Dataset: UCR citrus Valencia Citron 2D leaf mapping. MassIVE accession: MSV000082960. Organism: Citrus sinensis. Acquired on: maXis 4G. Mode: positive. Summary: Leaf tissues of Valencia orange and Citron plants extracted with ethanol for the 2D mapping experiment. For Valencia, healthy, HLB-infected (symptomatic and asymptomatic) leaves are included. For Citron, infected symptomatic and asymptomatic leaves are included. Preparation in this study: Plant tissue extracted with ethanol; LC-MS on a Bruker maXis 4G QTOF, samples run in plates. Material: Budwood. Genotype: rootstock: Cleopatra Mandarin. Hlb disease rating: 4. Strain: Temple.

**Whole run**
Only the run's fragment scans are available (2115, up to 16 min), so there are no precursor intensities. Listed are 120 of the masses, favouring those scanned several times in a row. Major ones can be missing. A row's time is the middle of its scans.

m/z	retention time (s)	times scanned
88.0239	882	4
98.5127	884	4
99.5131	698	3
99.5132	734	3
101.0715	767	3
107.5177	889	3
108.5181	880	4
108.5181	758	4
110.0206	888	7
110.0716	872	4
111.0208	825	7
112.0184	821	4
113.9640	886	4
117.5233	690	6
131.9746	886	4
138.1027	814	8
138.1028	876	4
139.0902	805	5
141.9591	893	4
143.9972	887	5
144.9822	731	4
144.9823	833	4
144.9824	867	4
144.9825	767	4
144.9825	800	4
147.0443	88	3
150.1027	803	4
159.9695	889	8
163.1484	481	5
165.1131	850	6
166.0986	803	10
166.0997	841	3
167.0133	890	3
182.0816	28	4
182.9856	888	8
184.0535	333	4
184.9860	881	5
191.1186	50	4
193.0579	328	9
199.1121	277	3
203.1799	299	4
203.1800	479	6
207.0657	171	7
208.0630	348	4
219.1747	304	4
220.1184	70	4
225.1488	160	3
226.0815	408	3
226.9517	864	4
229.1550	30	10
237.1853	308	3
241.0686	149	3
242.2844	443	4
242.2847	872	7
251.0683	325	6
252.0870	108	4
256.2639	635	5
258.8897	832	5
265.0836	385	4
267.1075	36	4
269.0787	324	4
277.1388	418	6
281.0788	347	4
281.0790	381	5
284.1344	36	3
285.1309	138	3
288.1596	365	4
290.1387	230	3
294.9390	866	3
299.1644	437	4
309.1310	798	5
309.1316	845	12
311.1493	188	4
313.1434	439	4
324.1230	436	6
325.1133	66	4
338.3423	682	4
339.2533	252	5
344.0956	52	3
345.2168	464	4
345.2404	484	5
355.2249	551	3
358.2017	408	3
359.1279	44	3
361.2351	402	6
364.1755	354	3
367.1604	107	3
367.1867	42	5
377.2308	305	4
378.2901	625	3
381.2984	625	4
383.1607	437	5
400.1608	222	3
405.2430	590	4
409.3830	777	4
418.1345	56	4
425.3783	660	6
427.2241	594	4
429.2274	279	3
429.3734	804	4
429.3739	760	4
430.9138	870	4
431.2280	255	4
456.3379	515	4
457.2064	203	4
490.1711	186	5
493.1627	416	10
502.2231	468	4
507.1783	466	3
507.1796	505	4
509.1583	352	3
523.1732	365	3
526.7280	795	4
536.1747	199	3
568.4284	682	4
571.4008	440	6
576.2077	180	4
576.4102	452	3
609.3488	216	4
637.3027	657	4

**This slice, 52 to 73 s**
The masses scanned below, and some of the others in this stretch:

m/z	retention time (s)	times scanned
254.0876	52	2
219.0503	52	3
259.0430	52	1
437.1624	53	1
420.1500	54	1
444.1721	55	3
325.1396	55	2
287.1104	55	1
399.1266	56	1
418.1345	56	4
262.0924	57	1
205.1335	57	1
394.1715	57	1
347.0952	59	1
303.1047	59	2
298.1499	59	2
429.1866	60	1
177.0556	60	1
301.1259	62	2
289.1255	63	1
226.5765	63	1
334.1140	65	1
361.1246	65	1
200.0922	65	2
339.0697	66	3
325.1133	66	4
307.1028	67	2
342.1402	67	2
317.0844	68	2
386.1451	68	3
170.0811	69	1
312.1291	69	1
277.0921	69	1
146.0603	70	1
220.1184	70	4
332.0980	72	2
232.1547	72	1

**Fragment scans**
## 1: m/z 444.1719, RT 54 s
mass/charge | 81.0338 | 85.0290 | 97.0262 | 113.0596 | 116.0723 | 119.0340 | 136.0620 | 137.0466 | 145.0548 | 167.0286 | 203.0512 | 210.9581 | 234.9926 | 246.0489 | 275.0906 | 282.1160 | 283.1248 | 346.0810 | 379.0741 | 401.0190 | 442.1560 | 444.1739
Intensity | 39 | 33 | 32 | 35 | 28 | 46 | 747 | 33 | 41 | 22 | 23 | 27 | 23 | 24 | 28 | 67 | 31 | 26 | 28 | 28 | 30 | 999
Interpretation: By mass alone: 136.0620 C5H6N5+, 81.0338 C5H5O+. Often a marker: 136.0620 (protonated adenine); isomers are possible. Formula: undetermined. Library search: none.

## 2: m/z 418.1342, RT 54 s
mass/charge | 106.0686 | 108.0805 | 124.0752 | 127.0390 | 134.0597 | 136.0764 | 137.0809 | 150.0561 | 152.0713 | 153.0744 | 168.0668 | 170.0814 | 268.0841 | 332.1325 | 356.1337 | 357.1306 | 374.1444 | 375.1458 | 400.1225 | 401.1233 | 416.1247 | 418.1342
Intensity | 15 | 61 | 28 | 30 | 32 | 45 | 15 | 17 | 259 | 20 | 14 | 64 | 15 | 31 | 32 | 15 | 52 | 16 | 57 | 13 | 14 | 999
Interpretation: Likely Cc1ncc(COC2OC(COC(=O)CC(=O)O)C(O)C(O)C2O)c(CO)c1O or a close isomer (C17H23NO11, [M+H]+). (p = 0.72). Class: Pyridines and derivatives.
Annotated peaks:
418.1342: C17H24NO11+ precursor
374.1444: C16H24NO9+
356.1337: C16H22NO8+
170.0814: C8H12NO3+
168.0668: C8H10NO3+
152.0713: C8H10NO2+
150.0561: C8H8NO2+
136.0764: C8H10NO+
134.0597: C8H8NO+
127.0390: C6H7O3+
124.0752: C7H10NO+
108.0805: C7H10N+

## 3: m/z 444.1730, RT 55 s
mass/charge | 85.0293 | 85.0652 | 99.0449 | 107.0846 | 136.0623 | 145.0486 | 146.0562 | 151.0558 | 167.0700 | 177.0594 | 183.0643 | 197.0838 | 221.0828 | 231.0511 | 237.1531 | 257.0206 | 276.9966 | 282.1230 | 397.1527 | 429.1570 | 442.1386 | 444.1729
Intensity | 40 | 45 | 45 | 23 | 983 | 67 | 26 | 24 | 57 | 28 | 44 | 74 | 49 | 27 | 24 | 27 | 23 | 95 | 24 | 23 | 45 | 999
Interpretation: Best ion formula, uncertain: C17H26N5O9+. (p = 0.58). Class: Purine nucleosides.
Annotated peaks:
444.1729: C17H26N5O9+ precursor
221.0828: C13H9N4+
167.0700: C9H11O3+
136.0623: C5H6N5+
99.0449: C5H7O2+
85.0652: C5H9O+
85.0293: C4H5O2+

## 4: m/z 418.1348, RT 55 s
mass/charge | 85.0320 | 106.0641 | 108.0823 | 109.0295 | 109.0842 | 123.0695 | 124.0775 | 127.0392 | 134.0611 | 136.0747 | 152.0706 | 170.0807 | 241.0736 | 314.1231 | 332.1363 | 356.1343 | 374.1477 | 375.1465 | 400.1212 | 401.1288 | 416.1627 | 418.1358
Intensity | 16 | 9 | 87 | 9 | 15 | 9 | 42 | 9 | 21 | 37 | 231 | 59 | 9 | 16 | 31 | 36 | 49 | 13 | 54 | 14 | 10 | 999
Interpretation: [M+H]+ of C17H23NO11; a weak lead is Cc1ncc(COC2OC(COC(=O)CC(=O)O)C(O)C(O)C2O)c(CO)c1O or something close to it. This scan alone may not settle the call. (p = 0.66).
Annotated peaks:
418.1358: C17H24NO11+ precursor
356.1343: C16H22NO8+
332.1363: C14H22NO8+
314.1231: C14H20NO7+
170.0807: C8H12NO3+
152.0706: C8H10NO2+
134.0611: C8H8NO+

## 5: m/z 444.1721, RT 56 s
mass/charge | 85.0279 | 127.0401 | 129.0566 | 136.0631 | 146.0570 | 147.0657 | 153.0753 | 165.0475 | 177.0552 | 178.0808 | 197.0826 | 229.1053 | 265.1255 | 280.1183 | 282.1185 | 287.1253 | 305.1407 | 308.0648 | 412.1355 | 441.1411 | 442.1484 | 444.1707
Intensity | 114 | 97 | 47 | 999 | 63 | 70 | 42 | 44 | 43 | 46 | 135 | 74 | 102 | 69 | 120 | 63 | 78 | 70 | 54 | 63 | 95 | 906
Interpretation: Mass differences fit C6H10O5 to 282.1185. By mass alone: 127.0401 C6H7O3+. Formula: undetermined. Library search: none.

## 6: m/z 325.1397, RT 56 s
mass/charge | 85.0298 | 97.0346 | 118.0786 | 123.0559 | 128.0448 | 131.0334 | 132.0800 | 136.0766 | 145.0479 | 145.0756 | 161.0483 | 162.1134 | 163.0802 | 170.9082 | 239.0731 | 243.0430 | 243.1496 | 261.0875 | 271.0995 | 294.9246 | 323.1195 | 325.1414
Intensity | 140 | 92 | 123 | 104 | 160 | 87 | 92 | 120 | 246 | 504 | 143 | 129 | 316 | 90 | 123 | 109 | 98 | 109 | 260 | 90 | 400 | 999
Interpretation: Ion formula C15H21N2O6+; adduct and structure open. This scan alone may not settle the call.

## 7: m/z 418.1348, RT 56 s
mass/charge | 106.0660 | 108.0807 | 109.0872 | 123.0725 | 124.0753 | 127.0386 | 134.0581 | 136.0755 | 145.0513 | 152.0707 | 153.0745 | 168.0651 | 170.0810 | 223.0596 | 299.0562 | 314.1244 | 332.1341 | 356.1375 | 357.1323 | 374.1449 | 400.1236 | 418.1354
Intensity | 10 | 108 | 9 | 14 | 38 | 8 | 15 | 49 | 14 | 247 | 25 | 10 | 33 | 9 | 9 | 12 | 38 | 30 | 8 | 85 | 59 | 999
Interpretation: Likely Cc1ncc(COC2OC(COC(=O)CC(=O)O)C(O)C(O)C2O)c(CO)c1O or a close isomer (C17H23NO11, [M+H]+). (p = 0.73). Class: Pyridines and derivatives.
Annotated peaks:
418.1354: C17H24NO11+ precursor
400.1236: C17H22NO10+
374.1449: C16H24NO9+
332.1341: C14H22NO8+
314.1244: C14H20NO7+
170.0810: C8H12NO3+
152.0707: C8H10NO2+
136.0755: C8H10NO+
124.0753: C7H10NO+
108.0807: C7H10N+

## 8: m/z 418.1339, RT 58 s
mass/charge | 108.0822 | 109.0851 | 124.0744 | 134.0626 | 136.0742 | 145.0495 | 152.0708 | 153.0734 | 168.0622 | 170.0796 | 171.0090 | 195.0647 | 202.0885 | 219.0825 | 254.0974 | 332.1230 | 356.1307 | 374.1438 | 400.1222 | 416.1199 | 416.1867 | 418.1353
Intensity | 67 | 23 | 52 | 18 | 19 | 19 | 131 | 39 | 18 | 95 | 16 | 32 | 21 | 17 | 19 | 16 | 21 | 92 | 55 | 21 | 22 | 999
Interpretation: Best ion formula, uncertain: C17H24NO11+. This scan alone may not settle the call.

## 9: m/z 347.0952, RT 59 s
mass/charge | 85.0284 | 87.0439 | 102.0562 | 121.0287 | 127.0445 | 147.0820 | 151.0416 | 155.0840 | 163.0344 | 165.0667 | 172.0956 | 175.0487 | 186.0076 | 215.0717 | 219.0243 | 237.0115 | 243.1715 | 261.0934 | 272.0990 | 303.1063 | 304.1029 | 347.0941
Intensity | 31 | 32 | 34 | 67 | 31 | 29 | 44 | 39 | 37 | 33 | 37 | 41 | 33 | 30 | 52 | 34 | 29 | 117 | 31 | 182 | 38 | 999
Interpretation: Best ion formula, uncertain: C12H20NaO10+. Another ion of the same compound would help confirm this.

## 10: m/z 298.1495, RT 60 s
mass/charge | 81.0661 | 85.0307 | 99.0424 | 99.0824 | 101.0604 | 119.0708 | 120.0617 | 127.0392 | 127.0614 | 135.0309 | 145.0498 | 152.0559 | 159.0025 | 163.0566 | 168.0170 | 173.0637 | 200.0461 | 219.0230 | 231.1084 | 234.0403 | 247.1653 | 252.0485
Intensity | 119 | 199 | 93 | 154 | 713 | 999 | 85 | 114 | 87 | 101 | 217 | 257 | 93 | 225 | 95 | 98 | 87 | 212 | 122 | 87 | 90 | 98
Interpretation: By mass alone: 119.0708 C5H11O3+, 101.0604 C5H9O2+. Tentative formulas, best first: C11H24NO8+ 0.11. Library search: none.

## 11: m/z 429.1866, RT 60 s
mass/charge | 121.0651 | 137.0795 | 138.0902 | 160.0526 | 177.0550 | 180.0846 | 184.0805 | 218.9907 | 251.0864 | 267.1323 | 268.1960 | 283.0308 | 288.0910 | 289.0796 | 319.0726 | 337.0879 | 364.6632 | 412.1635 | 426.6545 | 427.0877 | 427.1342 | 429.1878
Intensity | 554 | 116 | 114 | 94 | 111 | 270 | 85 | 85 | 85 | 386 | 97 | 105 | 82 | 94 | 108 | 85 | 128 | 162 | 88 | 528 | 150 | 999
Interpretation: Best ion formula, uncertain: C19H29N2O9+. This scan alone may not settle the call.

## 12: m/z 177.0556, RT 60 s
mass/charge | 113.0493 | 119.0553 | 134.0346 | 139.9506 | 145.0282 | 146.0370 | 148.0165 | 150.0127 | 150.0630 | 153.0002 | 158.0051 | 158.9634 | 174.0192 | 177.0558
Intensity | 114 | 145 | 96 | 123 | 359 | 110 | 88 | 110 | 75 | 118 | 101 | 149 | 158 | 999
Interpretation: Best ion formula, uncertain: C10H9O3+. May be an in-source fragment.

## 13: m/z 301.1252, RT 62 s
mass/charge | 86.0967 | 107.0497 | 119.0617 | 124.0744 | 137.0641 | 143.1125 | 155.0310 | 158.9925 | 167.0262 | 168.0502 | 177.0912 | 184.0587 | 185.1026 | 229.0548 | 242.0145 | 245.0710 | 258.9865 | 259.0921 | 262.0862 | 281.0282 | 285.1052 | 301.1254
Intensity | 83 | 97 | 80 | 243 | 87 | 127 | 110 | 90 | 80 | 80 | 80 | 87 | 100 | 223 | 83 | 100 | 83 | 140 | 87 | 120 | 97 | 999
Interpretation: By mass alone: 107.0497 C7H7O+, 86.0967 C5H12N+. Often a marker: 86.0967 (leucine or isoleucine immonium); isomers are possible. Formula: undetermined. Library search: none.

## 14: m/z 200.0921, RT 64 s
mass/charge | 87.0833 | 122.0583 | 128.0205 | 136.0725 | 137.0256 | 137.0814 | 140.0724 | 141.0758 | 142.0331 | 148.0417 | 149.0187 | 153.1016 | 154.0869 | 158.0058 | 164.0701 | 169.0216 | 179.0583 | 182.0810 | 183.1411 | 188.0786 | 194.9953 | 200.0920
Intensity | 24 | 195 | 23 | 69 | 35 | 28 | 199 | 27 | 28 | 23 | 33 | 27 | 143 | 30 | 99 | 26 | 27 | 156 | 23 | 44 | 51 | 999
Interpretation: Ion formula C9H14NO4+; adduct and structure open.

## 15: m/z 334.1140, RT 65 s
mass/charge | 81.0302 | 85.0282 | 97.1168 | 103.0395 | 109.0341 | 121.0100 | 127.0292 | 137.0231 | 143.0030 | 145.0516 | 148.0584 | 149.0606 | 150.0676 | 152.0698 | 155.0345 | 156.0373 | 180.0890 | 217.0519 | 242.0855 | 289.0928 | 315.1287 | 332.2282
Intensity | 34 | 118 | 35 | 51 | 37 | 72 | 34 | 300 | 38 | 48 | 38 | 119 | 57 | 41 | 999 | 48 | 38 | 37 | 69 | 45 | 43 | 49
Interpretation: Best ion formula, uncertain: C13H20NO9+. (p = 0.89).
Annotated peaks:
289.0928: C12H17O8+
155.0345: C7H7O4+
149.0606: C9H9O2+
137.0231: C7H5O3+
103.0395: C4H7O3+
85.0282: C4H5O2+

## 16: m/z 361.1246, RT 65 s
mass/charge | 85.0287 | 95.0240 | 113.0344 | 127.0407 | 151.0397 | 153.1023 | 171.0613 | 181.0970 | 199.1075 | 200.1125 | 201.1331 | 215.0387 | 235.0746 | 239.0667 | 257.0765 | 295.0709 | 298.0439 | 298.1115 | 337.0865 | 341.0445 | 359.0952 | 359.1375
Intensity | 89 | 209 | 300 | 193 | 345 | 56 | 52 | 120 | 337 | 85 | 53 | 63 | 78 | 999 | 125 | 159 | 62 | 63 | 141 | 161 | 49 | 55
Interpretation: By mass alone: 113.0344 C4H5N2O2+, 95.0240 C4H3N2O+, 85.0287 C4H5O2+. Formula: undetermined. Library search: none.

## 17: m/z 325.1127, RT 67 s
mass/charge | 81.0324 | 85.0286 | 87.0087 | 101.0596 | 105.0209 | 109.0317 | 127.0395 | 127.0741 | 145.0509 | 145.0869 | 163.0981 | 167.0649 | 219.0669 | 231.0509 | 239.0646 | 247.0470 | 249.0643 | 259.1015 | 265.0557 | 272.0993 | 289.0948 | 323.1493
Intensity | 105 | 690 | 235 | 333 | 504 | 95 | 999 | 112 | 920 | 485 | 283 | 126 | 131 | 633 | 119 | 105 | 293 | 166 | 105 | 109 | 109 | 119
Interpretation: Best ion formula, uncertain: C12H21O10+. (p = 0.87).
Annotated peaks:
265.0557: C9H13O9+
231.0509: C9H11O7+
145.0869: C7H13O3+
145.0509: C6H9O4+
127.0395: C6H7O3+
101.0596: C5H9O2+
87.0087: C3H3O3+
85.0286: C4H5O2+

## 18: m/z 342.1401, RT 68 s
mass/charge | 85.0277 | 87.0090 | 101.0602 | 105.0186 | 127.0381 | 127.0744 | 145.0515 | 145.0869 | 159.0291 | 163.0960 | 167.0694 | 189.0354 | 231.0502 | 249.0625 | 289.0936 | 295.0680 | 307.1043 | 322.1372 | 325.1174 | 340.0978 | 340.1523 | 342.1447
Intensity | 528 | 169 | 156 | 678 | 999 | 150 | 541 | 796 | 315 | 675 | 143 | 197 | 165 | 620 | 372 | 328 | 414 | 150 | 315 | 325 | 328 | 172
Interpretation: Best ion formula, uncertain: C12H24NO10+.

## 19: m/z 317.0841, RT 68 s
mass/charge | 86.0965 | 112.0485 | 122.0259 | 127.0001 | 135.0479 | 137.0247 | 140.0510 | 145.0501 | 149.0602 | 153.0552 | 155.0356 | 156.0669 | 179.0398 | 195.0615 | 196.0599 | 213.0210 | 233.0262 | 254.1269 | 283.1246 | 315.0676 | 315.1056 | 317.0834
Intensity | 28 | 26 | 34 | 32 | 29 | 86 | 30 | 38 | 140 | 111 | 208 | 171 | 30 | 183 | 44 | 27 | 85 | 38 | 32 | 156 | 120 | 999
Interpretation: By mass alone: 153.0552 C8H9O3+, 145.0501 C6H9O4+, 86.0965 C5H12N+. Formula: undetermined. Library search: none.

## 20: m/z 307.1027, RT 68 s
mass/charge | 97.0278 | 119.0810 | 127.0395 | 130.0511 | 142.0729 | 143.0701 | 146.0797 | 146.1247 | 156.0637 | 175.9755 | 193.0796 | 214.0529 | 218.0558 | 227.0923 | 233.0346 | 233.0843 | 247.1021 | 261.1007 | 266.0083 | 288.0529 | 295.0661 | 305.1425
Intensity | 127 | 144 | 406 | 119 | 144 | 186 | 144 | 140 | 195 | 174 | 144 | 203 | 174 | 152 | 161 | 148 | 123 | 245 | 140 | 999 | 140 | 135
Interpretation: Best ion formula, uncertain: C12H19O9+. Much of the strong signal is not assigned to this ion.

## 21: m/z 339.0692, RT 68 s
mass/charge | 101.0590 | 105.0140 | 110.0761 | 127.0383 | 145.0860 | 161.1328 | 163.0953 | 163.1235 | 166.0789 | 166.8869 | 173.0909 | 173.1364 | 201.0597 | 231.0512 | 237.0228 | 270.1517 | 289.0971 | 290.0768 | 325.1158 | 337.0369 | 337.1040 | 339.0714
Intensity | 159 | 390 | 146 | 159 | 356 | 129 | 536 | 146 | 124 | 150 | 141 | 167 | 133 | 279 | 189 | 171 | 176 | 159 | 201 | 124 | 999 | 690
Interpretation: Best ion formula, uncertain: C13H16NaO9+. Another ion of the same compound would help confirm this. Much of the strong signal is not assigned to this ion.

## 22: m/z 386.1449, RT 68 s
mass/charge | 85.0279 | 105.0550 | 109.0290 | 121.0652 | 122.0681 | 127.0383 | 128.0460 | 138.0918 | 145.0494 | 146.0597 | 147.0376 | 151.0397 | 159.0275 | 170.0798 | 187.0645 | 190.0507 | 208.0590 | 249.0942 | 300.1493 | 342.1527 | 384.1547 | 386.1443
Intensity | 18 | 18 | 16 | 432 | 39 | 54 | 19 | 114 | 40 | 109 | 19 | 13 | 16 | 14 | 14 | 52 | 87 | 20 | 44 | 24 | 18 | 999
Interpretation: Ion C17H24NO9+, likely [M+H]+ of C17H23NO9; structure open. This scan alone may not settle the call. (p = 0.86).
Annotated peaks:
386.1443: C17H24NO9+ precursor
190.0507: C10H8NO3+
146.0597: C9H8NO+
145.0494: C6H9O4+
138.0918: C8H12NO+
121.0652: C8H9O+
105.0550: C4H9O3+
85.0279: C4H5O2+
Structure candidates for C17H23NO9 [M+H]+, most likely first:
NCCc1ccc(OC2OC(COC(=O)CC(=O)O)C(O)C(O)C2O)cc1 (in silico): 0.17
not listed: 0.83

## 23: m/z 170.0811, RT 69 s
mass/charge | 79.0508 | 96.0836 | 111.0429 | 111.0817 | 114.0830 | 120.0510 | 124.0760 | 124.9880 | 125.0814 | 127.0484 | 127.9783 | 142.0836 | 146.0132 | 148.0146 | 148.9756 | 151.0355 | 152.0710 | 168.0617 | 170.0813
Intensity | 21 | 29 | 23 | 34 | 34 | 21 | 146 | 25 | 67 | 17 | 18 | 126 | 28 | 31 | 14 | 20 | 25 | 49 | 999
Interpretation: Ion C8H12NO3+, likely [M+H]+ of C8H11NO3; structure open.

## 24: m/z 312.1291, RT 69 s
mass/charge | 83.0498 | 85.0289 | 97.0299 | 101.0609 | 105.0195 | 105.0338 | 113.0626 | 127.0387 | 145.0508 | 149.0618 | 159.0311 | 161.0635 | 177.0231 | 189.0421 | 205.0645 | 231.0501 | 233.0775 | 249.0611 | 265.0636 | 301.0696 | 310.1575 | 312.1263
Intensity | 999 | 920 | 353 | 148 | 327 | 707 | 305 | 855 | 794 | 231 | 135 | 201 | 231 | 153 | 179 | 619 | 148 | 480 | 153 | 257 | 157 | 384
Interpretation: Best ion formula, uncertain: C11H22NO9+. (p = 0.58).
Annotated peaks:
312.1263: C11H22NO9+ precursor
249.0611: C9H13O8+
231.0501: C9H11O7+
159.0311: C9H5NO2+•
145.0508: C6H9O4+
127.0387: C6H7O3+
105.0338: C7H5O+
105.0195: C3H5O4+
101.0609: C5H9O2+
85.0289: C4H5O2+
83.0498: C5H7O+

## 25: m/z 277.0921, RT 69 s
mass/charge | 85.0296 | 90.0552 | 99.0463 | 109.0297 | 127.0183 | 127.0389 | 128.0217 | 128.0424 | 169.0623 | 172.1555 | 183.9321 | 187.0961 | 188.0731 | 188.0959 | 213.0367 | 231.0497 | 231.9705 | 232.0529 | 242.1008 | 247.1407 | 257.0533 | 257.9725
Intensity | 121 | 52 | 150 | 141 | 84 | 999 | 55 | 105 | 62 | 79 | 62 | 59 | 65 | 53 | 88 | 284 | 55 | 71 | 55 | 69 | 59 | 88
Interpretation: Best ion formula, uncertain: C11H17O8+. (p = 0.89).
Annotated peaks:
231.0497: C9H11O7+
127.0389: C6H7O3+
109.0297: C6H5O2+
85.0296: C4H5O2+

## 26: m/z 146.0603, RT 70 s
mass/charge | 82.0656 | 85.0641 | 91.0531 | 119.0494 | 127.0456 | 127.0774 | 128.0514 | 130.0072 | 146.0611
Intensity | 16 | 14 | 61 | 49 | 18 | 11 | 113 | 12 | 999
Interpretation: Ion formula C9H8NO+; adduct and structure open. This scan alone may not settle the call.

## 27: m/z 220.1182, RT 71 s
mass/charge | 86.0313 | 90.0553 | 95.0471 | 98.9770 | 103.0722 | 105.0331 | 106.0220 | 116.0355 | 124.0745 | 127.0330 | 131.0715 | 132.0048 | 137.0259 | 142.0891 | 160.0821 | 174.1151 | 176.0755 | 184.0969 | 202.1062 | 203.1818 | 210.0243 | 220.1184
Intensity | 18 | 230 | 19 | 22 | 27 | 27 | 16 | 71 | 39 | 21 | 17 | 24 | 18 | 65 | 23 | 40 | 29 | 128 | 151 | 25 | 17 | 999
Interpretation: [M+H]+ of C9H17NO5, probably pantothenic acid, CC(C)(CO)C(O)C(=O)NCCC(=O)O. This scan alone may not settle the call. (p = 0.81).
Annotated peaks:
220.1184: C9H18NO5+ precursor
184.0969: C9H14NO3+
131.0715: C6H11O3+ from *C(=O)C(O)C(C)(C)CO
116.0355: C4H6NO3+ from *C(=O)NCCC(=O)O
105.0331: C7H5O+
90.0553: C3H8NO2+
Structure candidates for C9H17NO5 [M+H]+, most likely first:
pantothenic acid, CC(C)(CO)C(O)C(=O)NCCC(=O)O: 0.81
not listed: 0.19

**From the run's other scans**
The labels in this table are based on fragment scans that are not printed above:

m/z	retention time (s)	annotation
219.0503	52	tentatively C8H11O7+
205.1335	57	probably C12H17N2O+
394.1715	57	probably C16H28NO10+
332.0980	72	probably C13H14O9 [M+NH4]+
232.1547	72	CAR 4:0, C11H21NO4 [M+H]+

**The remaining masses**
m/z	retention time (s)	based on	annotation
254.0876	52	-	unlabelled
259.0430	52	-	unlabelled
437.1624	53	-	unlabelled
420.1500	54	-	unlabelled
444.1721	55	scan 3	tentatively C17H26N5O9+
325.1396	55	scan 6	probably C15H21N2O6+
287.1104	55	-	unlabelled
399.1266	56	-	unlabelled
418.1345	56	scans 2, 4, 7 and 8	likely Cc1ncc(COC2OC(COC(=O)CC(=O)O)C(O)C(O)C2O)c(CO)c1O or an isomer, C17H23NO11 [M+H]+
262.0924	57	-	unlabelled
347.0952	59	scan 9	tentatively C12H20NaO10+
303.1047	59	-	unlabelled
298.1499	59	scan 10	unlabelled
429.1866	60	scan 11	tentatively C19H29N2O9+
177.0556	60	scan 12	tentatively C10H9O3+
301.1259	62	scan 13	unlabelled
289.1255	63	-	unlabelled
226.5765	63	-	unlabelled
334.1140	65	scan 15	tentatively C13H20NO9+
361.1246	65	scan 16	unlabelled
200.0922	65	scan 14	probably C9H14NO4+
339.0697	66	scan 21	tentatively C13H16NaO9+ (the spectrum may be mixed)
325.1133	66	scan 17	tentatively C12H21O10+
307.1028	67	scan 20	tentatively C12H19O9+ (the spectrum may be mixed)
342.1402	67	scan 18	tentatively C12H24NO10+
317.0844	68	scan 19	unlabelled
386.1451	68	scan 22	probably C17H23NO9 [M+H]+
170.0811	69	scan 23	probably C8H11NO3 [M+H]+
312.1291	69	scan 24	tentatively C11H22NO9+
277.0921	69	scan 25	tentatively C11H17O8+
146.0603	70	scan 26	probably C9H8NO+
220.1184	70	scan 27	likely pantothenic acid, C9H17NO5 [M+H]+